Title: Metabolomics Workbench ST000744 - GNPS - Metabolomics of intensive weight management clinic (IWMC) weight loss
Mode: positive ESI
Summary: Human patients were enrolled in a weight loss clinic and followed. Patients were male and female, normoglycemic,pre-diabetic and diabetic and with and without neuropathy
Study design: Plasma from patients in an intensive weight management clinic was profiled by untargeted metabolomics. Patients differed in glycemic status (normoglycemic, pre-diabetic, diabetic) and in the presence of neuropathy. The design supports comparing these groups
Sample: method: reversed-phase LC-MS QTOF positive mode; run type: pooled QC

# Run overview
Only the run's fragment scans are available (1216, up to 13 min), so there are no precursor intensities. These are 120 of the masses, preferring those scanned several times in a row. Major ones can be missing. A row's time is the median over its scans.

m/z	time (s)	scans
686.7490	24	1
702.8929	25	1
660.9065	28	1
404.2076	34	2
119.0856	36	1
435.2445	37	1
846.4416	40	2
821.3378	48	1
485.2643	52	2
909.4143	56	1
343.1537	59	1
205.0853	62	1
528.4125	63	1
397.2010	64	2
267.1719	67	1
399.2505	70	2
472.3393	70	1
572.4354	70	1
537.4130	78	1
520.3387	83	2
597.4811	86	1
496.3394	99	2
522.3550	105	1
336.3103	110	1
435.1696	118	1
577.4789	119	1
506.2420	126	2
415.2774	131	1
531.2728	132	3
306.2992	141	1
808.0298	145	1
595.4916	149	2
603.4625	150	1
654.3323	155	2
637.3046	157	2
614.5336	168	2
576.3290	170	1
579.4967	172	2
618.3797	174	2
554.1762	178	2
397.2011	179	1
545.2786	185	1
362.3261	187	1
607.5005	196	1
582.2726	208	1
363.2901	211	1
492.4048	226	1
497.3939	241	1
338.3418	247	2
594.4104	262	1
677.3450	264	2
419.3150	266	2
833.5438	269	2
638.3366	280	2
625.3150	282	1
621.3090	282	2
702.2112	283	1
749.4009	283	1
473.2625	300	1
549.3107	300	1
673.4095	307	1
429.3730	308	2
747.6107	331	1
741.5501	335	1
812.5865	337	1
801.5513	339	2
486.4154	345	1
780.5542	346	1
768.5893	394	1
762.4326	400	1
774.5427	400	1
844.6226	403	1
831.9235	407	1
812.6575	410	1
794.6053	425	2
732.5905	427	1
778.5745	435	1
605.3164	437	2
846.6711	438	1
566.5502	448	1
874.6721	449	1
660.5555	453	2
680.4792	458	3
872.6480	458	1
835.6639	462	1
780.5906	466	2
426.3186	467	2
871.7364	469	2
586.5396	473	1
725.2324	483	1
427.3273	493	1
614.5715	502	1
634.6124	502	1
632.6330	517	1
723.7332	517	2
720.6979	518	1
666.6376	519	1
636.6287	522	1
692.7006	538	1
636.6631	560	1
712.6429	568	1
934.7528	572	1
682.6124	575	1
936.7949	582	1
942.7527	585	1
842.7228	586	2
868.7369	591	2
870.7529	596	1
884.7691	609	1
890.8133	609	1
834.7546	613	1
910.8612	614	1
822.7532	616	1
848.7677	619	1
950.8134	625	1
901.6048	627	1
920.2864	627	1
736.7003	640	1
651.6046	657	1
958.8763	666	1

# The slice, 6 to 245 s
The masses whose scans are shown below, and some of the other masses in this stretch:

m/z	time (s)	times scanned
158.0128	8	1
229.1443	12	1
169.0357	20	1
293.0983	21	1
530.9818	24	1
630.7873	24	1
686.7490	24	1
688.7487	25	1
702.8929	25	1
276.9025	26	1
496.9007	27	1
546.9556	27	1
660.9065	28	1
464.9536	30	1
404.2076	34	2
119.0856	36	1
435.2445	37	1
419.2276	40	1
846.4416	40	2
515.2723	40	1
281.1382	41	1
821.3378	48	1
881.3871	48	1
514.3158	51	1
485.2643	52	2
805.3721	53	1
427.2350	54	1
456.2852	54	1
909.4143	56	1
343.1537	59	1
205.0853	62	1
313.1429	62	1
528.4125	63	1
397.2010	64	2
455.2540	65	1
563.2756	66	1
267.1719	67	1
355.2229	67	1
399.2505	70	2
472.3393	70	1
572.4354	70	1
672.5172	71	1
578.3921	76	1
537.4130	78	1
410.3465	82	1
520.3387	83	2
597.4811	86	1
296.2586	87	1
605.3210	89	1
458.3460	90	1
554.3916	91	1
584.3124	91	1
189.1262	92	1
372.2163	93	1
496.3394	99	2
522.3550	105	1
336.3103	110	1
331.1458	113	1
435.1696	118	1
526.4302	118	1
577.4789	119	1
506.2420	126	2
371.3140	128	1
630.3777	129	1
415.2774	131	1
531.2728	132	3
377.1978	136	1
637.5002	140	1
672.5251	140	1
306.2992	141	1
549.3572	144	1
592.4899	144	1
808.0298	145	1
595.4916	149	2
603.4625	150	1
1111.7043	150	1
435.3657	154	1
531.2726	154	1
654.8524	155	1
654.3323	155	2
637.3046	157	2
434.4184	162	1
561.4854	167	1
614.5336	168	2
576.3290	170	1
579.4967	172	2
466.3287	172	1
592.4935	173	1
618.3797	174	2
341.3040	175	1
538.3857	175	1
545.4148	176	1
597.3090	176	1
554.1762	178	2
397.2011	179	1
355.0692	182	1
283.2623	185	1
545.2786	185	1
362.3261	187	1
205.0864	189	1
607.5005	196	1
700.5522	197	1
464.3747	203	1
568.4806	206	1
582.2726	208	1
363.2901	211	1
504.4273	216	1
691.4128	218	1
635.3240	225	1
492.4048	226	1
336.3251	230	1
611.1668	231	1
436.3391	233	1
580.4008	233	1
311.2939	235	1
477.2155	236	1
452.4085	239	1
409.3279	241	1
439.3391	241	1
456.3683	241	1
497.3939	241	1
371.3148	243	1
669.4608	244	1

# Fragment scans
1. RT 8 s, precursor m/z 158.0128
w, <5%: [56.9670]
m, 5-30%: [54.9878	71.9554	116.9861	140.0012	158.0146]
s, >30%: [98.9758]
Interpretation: Reads as inorganic or metal-containing ion.

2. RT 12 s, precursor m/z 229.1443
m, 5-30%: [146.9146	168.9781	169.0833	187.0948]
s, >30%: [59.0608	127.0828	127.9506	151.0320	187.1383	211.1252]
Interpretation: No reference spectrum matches. Formula: undetermined. Low-mass fragments fit 59.0608 C2H7N2+.

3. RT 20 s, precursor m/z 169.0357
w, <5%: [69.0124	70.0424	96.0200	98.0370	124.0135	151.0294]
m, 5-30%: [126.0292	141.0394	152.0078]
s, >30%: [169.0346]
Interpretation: Composition C5H5N4O3+; not identified further. This scan alone may not settle the call.

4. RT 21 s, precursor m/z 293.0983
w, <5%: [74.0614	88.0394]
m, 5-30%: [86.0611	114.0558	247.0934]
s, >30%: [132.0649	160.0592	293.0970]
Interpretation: EDTA, C10H16N2O8, [M+H]+, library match (level 2). SMILES O=C(O)CN(CCN(CC(=O)O)CC(=O)O)CC(=O)O Isomers are not excluded. (Organic acids and derivatives / Carboxylic acids and derivatives).
Assigned peaks:
- m/z 293.0970 C10H17N2O8+ precursor
- m/z 247.0934 C9H15N2O6+ (CH2O2 lost)
- m/z 160.0592 C6H10NO4+
- m/z 132.0649 C5H10NO3+
- m/z 114.0558 C5H8NO2+
- m/z 88.0394 C3H6NO2+

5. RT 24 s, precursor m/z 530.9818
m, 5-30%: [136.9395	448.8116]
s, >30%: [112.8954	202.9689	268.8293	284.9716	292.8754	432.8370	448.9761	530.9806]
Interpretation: Reads as inorganic or metal-containing ion.

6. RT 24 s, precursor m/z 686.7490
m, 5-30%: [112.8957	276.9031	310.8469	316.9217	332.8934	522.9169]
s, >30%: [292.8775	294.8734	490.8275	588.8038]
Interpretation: Reads as inorganic or metal-containing ion.

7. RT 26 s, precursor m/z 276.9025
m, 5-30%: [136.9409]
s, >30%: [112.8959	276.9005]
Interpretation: Reads as salt cluster ion (C4H6O4ClNa2K2+).

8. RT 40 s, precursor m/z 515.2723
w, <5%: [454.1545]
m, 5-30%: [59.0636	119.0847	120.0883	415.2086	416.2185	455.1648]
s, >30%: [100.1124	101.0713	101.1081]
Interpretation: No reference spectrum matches. Formula: undetermined. Low-mass fragments fit 101.1081 C5H13N2+, 101.0713 C4H9N2O+, 100.1124 C6H14N+.

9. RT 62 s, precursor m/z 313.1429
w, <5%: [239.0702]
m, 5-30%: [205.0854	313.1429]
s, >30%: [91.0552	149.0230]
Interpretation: Composition C19H21O4+; not identified further. Likely class: Benzene and substituted derivatives.
Assigned peaks:
- m/z 313.1429 C19H21O4+ precursor
- m/z 239.0702 C15H11O3+ (C4H10O lost)
- m/z 205.0854 C12H13O3+
- m/z 149.0230 C8H5O3+
- m/z 91.0552 C7H7+

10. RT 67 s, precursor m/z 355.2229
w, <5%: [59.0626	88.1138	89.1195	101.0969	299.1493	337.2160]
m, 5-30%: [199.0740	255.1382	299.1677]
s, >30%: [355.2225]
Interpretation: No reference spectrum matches. Formula: undetermined. Low-mass fragments fit 101.0969 C6H13O+.

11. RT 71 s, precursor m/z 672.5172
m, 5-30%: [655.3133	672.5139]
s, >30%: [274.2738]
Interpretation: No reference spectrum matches. Tentative formulas, best first: C41H70NO6+, score 0.09.

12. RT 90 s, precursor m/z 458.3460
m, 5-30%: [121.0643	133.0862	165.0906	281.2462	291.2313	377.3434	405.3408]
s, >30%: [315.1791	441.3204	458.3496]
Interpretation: Ion C25H48NO6+, likely [M+NH4]+ of C25H44O6; structure open. Likely class: Benzene and substituted derivatives.
Assigned peaks:
- m/z 458.3496 C25H48NO6+ precursor
- m/z 441.3204 C25H45O6+ (NH3 lost)
- m/z 315.1791 C16H27O6+
- m/z 281.2462 C18H33O2+
- m/z 165.0906 C10H13O2+
- m/z 121.0643 C8H9O+
Candidates for C25H44O6 [M+NH4]+, with the chance of each:
- CCCCCCC(C)(C)c1ccc(OCCOCCOCCOCCOCCO)cc1: 0.50
- CCCCCCCCCc1ccc(OCCOCCOCCOCCOCCO)cc1: 0.06
- CCC(C)CCC(CC)c1ccc(OCCOCCOCCOCCOCCO)cc1: 0.04
- CCCCCC(C)(CC)c1ccc(OCCOCCOCCOCCOCCO)cc1: 0.04
- other: 0.36

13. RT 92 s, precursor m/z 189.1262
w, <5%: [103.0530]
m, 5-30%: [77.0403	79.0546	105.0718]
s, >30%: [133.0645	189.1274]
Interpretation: Composition C13H17O+; not identified further.
Assigned peaks:
- m/z 189.1274 C13H17O+ precursor
- m/z 133.0645 C9H9O+ (C4H8 lost)
- m/z 103.0530 C8H7+ (C5H10O lost)
- m/z 79.0546 C6H7+
Candidates for C13H16O [M+H]+, with the chance of each:
- 1-(4-ethylphenyl)-3-methylbut-2-en-1-one, CCc1ccc(C(=O)C=C(C)C)cc1: 0.12
- other: 0.88

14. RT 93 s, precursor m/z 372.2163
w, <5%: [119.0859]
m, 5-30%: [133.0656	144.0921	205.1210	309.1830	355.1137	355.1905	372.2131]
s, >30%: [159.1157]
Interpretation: Ion C22H30NO4+, likely [M+NH4]+ of C22H26O4; structure open.
Assigned peaks:
- m/z 372.2131 C22H30NO4+ precursor
- m/z 355.1905 C22H27O4+ (NH3 lost)
- m/z 309.1830 C21H25O2+ (CH5NO2 lost)
- m/z 205.1210 C13H17O2+
- m/z 159.1157 C12H15+
- m/z 133.0656 C9H9O+
- m/z 119.0859 C9H11+

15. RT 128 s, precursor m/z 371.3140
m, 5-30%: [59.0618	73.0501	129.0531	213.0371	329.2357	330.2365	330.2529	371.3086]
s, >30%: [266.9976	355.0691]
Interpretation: Reads as siloxane background ion.

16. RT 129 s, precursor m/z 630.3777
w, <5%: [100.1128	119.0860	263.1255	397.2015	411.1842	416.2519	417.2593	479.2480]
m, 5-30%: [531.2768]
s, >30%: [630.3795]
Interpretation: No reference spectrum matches. Formula: undetermined. Low-mass fragments fit 119.0860 C9H11+, 100.1128 C6H14N+.

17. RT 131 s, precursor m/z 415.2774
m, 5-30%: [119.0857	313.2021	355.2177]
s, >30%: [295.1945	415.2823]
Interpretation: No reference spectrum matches. Tentative formulas, best first: C25H39N2OS+, score 0.11. Low-mass fragments fit 119.0857 C9H11+.

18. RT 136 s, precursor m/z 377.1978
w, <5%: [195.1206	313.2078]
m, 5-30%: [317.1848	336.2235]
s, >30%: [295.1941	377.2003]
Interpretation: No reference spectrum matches. Tentative formulas, best first: C20H30N2O3P+, score 0.12.

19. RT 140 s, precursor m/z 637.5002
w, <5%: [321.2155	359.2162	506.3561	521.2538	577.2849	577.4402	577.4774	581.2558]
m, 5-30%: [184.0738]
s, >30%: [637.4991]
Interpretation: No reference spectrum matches. Formula: undetermined. Neutral losses: C2H4O2 to 577.4774.

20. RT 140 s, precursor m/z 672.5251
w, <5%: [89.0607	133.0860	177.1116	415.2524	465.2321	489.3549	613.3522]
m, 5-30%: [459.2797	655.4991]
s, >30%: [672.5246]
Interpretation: Ion C34H74NO11+, likely [M+NH4]+ of C34H70O11; structure open. Likely class: Organooxygen compounds.
Assigned peaks:
- m/z 672.5246 C34H74NO11+ precursor
- m/z 655.4991 C34H71O11+ (NH3 lost)
- m/z 459.2797 C20H43O11+
- m/z 415.2524 C18H39O10+
- m/z 177.1116 C8H17O4+
- m/z 133.0860 C6H13O3+
- m/z 89.0607 C4H9O2+
Candidates for C34H70O11 [M+NH4]+, with the chance of each:
- CCCCCCCCCCCCCCOCCOCCOCCOCCOCCOCCOCCOCCOCCOCCO: 0.35
- CCCCCCCCCCCCC(C)OCCOCCOCCOCCOCCOCCOCCOCCOCCOCCO (in silico): 0.05
- other: 0.60

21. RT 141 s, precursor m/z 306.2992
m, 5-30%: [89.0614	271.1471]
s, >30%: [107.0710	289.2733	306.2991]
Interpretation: Ion C17H40NO3+, likely [M+NH4]+ of C17H36O3; structure open. Likely class: Organooxygen compounds.
Assigned peaks:
- m/z 306.2991 C17H40NO3+ precursor
- m/z 289.2733 C17H37O3+ (NH3 lost)
- m/z 107.0710 C4H11O3+
Candidates for C17H36O3 [M+NH4]+, with the chance of each:
- 2-(2-tridecoxyethoxy)ethanol, CCCCCCCCCCCCCOCCOCCO: 0.44
- 2-[2-(11-methyldodecoxy)ethoxy]ethanol, CC(C)CCCCCCCCCCOCCOCCO: 0.03
- other: 0.53

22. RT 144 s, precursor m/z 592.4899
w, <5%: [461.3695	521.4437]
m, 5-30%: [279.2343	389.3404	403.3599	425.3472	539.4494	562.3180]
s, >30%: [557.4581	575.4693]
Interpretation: Ion C36H66NO5+, likely [M+NH4]+ of C36H62O5; structure open.
Assigned peaks:
- m/z 575.4693 C36H63O5+ (NH3 lost)
- m/z 557.4581 C36H61O4+ (H2O + NH3 lost)
- m/z 389.3404 C26H45O2+

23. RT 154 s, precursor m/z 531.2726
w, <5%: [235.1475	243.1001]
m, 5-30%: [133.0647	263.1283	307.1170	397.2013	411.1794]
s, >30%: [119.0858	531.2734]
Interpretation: Best ion formula, uncertain: C33H39O6+. Another ion of the same compound would help confirm this.
Assigned peaks:
- m/z 531.2734 C33H39O6+ precursor
- m/z 411.1794 C24H27O6+
- m/z 397.2013 C24H29O5+
- m/z 307.1170 C16H19O6+
- m/z 263.1283 C15H19O4+
- m/z 243.1001 C15H15O3+
- m/z 235.1475 C18H19+
- m/z 133.0647 C9H9O+
- m/z 119.0858 C9H11+

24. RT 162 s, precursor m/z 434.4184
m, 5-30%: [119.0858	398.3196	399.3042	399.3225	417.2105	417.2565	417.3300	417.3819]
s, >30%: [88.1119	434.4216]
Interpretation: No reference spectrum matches. Formula: undetermined. Low-mass fragments fit 119.0858 C9H11+, 88.1119 C5H14N+.

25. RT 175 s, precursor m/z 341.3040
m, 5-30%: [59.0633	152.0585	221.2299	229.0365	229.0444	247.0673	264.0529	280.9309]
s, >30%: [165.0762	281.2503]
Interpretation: Best ion formula, uncertain: C21H41O3+.

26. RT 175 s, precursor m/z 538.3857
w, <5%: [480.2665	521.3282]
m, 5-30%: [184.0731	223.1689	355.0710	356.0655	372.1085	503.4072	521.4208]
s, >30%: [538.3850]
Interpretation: lysophosphatidylcholine; LPC 19:0; C27H56NO7P; [M+H]+.
Assigned peaks:
- m/z 538.3850 C27H57NO7P+ precursor
- m/z 223.1689 C14H23O2+
- m/z 184.0731 C5H15NO4P+

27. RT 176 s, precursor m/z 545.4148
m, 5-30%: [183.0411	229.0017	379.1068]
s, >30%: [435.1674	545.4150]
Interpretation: Best ion formula, uncertain: C32H58NaO5+. Another ion of the same compound would help confirm this. Much of the strong signal is not assigned to this ion.

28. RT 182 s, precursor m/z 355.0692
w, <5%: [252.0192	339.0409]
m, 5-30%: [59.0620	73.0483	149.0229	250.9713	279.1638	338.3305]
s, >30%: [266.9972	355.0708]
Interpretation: Reads as siloxane background ion. This scan alone may not settle the call.

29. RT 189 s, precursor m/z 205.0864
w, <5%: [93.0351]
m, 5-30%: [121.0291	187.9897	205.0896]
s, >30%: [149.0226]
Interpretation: Likely Monobutyl phthalate, CCCCOC(=O)c1ccccc1C(=O)O or a close isomer (C12H14O4, [M+H-H2O]+). Likely class: Benzene and substituted derivatives.
Assigned peaks:
- m/z 149.0226 C8H5O3+ (C4H8 lost)
- m/z 121.0291 C7H5O2+ (C5H8O lost)
Candidates for C12H14O4 [M+H-H2O]+, with the chance of each:
- Monobutyl phthalate, CCCCOC(=O)c1ccccc1C(=O)O: 0.39
- other: 0.61

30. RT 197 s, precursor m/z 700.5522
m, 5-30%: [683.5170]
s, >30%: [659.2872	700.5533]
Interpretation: Best ion formula, uncertain: C36H78NO11+. Much of the strong signal is not assigned to this ion.

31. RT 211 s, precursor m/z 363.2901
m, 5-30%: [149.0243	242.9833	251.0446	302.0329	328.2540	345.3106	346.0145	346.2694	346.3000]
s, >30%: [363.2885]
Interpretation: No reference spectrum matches. Formula: undetermined. Neutral losses: H2O + NH3 to 328.2540.

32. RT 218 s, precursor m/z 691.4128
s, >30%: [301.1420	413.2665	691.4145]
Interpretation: Ion C40H60NaO8+, likely [M+Na]+ of C40H60O8; structure open.
Candidates for C40H60O8 [M+Na]+, with the chance of each:
- CCC(C)C(=O)c1c(O)c(CC=C(C)C)c(O)c(C(CCCCC(C)C)c2c(O)c(CC=C(C)C)c(O)c(C(O)C(C)CC)c2O)c1O (in silico): 0.17
- other: 0.83

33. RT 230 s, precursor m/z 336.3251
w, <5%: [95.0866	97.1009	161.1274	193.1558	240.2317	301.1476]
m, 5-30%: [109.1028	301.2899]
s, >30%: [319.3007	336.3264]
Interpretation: Composition C22H42NO+; not identified further.
Assigned peaks:
- m/z 336.3264 C22H42NO+ precursor
- m/z 319.3007 C22H39O+ (NH3 lost)
- m/z 301.2899 C22H37+ (H2O + NH3 lost)
- m/z 240.2317 C15H30NO+ (C7H12 lost)
- m/z 97.1009 C7H13+

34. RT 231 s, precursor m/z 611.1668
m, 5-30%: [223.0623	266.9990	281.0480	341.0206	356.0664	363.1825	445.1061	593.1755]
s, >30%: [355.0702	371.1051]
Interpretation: Reads as siloxane background ion.

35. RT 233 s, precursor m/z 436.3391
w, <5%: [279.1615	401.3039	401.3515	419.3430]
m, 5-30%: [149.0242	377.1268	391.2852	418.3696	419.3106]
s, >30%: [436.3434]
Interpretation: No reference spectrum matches. Formula: undetermined. Neutral losses: NH3 to 419.3106, H2O + NH3 to 401.3039.

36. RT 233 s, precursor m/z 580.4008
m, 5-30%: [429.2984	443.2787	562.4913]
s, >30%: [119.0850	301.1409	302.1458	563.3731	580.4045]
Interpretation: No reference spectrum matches. Formula: undetermined. Neutral losses: NH3 to 563.3731. Low-mass fragments fit 119.0850 C9H11+.

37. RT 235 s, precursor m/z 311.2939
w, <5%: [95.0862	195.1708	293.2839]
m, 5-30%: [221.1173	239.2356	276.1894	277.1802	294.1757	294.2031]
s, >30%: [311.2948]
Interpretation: Composition C20H39O2+; not identified further. This scan alone may not settle the call.

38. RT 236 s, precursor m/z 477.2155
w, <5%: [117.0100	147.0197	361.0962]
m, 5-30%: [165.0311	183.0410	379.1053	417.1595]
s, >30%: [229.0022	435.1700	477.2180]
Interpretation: Best ion formula, uncertain: C22H39O7P2+. Likely class: Benzene and substituted derivatives.
Assigned peaks:
- m/z 477.2180 C22H39O7P2+ precursor
- m/z 435.1700 C19H33O7P2+ (C3H6 lost)
- m/z 417.1595 C19H31O6P2+ (C3H8O lost)
- m/z 379.1053 C15H25O7P2+ (C7H14 lost)
- m/z 361.0962 C15H23O6P2+
- m/z 229.0022 C5H11O6P2+
- m/z 165.0311 C5H10O4P+
- m/z 147.0197 C5H8O3P+

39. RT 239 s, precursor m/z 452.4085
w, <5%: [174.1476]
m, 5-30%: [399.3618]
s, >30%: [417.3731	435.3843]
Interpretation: Best ion formula, uncertain: C28H54NO3+.
Assigned peaks:
- m/z 435.3843 C28H51O3+ (NH3 lost)
- m/z 417.3731 C28H49O2+ (H2O + NH3 lost)
- m/z 399.3618 C28H47O+ (2 H2O + NH3 lost)
- m/z 174.1476 C9H20NO2+

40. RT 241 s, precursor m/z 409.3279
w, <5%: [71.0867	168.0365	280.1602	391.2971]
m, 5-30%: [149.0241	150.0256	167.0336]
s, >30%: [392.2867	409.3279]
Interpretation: Composition C23H46NaO4+; not identified further. Another ion of the same compound would help confirm this.

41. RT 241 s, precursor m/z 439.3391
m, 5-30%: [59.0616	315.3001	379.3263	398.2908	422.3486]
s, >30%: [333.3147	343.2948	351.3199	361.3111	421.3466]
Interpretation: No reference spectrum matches. Formula: undetermined.

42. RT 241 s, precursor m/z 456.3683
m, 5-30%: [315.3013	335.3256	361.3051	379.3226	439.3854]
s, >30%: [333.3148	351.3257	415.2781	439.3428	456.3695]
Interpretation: Ion C26H50NO5+, likely [M+NH4]+ of C26H46O5; structure open. This scan alone may not settle the call.
Assigned peaks:
- m/z 456.3695 C26H50NO5+ precursor
- m/z 439.3428 C26H47O5+ (NH3 lost)
- m/z 379.3226 C24H43O3+ (C2H7NO2 lost)
- m/z 351.3257 C23H43O2+
- m/z 333.3148 C23H41O+
Candidates for C26H46O5 [M+NH4]+, with the chance of each:
- CCCCCCCCCCCCCCCCCC=C1CC(CO)(COC(C)=O)OC1=O: 0.41
- other: 0.59

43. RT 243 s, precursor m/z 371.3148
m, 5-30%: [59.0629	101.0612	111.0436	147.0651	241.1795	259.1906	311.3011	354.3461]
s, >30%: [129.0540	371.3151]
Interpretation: Ion C22H43O4+, likely [M+H]+ of C22H42O4; structure open. Likely class: Fatty Acyls. This scan alone may not settle the call.
Assigned peaks:
- m/z 371.3151 C22H43O4+ precursor
- m/z 259.1906 C14H27O4+
- m/z 241.1795 C14H25O3+
- m/z 147.0651 C6H11O4+
- m/z 129.0540 C6H9O3+
- m/z 111.0436 C6H7O2+

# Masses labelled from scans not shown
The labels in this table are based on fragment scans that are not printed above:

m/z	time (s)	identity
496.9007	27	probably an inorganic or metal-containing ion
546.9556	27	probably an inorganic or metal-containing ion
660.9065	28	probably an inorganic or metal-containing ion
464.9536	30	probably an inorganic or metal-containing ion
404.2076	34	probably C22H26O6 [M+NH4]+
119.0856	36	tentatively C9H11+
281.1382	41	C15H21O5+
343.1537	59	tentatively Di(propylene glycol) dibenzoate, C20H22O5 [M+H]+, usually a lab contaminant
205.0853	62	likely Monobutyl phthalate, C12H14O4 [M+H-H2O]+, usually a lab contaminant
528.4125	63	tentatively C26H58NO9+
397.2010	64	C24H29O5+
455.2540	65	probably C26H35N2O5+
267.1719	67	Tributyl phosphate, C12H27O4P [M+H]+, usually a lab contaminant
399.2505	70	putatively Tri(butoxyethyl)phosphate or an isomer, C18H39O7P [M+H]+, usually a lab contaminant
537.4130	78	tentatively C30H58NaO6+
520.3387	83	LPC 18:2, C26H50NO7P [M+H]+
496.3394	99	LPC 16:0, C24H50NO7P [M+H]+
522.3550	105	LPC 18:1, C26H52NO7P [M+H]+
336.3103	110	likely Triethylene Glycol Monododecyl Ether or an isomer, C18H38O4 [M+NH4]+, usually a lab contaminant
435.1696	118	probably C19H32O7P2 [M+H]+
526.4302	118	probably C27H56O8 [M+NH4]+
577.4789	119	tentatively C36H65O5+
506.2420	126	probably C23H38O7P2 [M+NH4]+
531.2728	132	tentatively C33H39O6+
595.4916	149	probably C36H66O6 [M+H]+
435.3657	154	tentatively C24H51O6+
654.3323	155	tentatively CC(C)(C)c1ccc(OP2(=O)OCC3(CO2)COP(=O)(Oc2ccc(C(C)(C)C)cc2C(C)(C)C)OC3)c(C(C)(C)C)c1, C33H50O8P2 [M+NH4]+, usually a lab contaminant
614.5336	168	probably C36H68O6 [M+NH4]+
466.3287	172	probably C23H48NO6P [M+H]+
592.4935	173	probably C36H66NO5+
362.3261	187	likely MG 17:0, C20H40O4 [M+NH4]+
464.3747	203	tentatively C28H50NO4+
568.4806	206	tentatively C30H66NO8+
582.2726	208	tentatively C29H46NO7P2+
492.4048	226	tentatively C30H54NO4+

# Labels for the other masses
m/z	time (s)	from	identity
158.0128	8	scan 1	probably an inorganic or metal-containing ion
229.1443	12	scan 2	unknown
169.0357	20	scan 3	probably C5H5N4O3+
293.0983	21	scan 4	putatively EDTA, C10H16N2O8 [M+H]+, usually a lab contaminant
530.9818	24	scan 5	probably an inorganic or metal-containing ion
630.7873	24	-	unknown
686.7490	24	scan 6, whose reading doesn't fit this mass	unknown
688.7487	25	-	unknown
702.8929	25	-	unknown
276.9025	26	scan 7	probably a salt cluster ion
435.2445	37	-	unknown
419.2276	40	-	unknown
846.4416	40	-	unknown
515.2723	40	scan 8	unknown
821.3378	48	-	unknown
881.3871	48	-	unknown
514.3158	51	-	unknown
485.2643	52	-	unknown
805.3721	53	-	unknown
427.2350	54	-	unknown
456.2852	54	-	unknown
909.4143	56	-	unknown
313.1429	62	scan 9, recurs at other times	C19H21O4+ (perhaps background, or a peak's tail)
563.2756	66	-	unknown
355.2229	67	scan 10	unknown
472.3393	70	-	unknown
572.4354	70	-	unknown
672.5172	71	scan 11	unknown
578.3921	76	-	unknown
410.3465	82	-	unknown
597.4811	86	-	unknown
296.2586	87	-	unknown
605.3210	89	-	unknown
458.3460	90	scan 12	probably C25H44O6 [M+NH4]+
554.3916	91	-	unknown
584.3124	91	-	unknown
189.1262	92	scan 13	C13H17O+
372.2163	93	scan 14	probably C22H26O4 [M+NH4]+
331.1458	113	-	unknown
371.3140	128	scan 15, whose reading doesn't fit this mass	unknown
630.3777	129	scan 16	unknown
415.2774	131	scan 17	unknown
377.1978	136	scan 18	unknown
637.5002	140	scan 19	unknown
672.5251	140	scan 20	probably C34H70O11 [M+NH4]+
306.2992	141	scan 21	probably C17H36O3 [M+NH4]+
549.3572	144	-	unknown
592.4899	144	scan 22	probably C36H62O5 [M+NH4]+
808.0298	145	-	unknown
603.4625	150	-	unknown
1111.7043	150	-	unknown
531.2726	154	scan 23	tentatively C33H39O6+
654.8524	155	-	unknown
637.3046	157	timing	probably [M+H]+ of the molecule that gives 654.3323 (C33H50O8P2), usually a lab contaminant
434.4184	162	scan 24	unknown
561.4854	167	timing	probably [M+H-2H2O]+ of the molecule that gives 614.5336 (C36H68O6)
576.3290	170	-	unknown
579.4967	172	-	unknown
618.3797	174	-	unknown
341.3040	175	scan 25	tentatively C21H41O3+
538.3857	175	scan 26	LPC 19:0, C27H56NO7P [M+H]+
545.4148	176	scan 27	tentatively C32H58NaO5+ (the spectrum may be mixed)
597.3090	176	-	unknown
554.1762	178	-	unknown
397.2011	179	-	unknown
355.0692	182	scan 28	probably a siloxane background ion
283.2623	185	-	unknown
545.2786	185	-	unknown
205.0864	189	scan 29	likely Monobutyl phthalate or an isomer, C12H14O4 [M+H-H2O]+, usually a lab contaminant
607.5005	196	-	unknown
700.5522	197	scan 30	tentatively C36H78NO11+ (the spectrum may be mixed)
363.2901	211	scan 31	unknown
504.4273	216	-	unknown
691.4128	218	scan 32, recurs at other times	probably C40H60O8 [M+Na]+ (perhaps background, or a peak's tail)
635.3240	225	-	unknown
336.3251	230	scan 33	C22H42NO+
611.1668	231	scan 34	probably a siloxane background ion
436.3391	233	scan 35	unknown
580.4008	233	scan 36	unknown
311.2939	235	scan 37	probably C20H39O2+
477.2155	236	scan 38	tentatively C22H39O7P2+
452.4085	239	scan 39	tentatively C28H54NO3+
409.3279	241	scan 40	probably C23H46NaO4+
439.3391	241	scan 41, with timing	probably [M+H]+ of the molecule that gives 456.3683 (C26H46O5)
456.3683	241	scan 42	probably C26H46O5 [M+NH4]+
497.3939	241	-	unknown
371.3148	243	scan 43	probably C22H42O4 [M+H]+
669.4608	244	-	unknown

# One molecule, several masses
- At 155 s, 2 masses probably come from one molecule, tentatively CC(C)(C)c1ccc(OP2(=O)OCC3(CO2)COP(=O)(Oc2ccc(C(C)(C)C)cc2C(C)(C)C)OC3)c(C(C)(C)C)c1 (C33H50O8P2), usually a lab contaminant: 654.3323 [M+NH4]+ and 637.3046 [M+H]+.
- At 168 s, 2 masses probably come from one molecule, C36H68O6: 614.5336 [M+NH4]+ and 561.4854 [M+H-2H2O]+.
- At 241 s, 2 masses probably come from one molecule, C26H46O5: 456.3683 [M+NH4]+ and 439.3391 [M+H]+.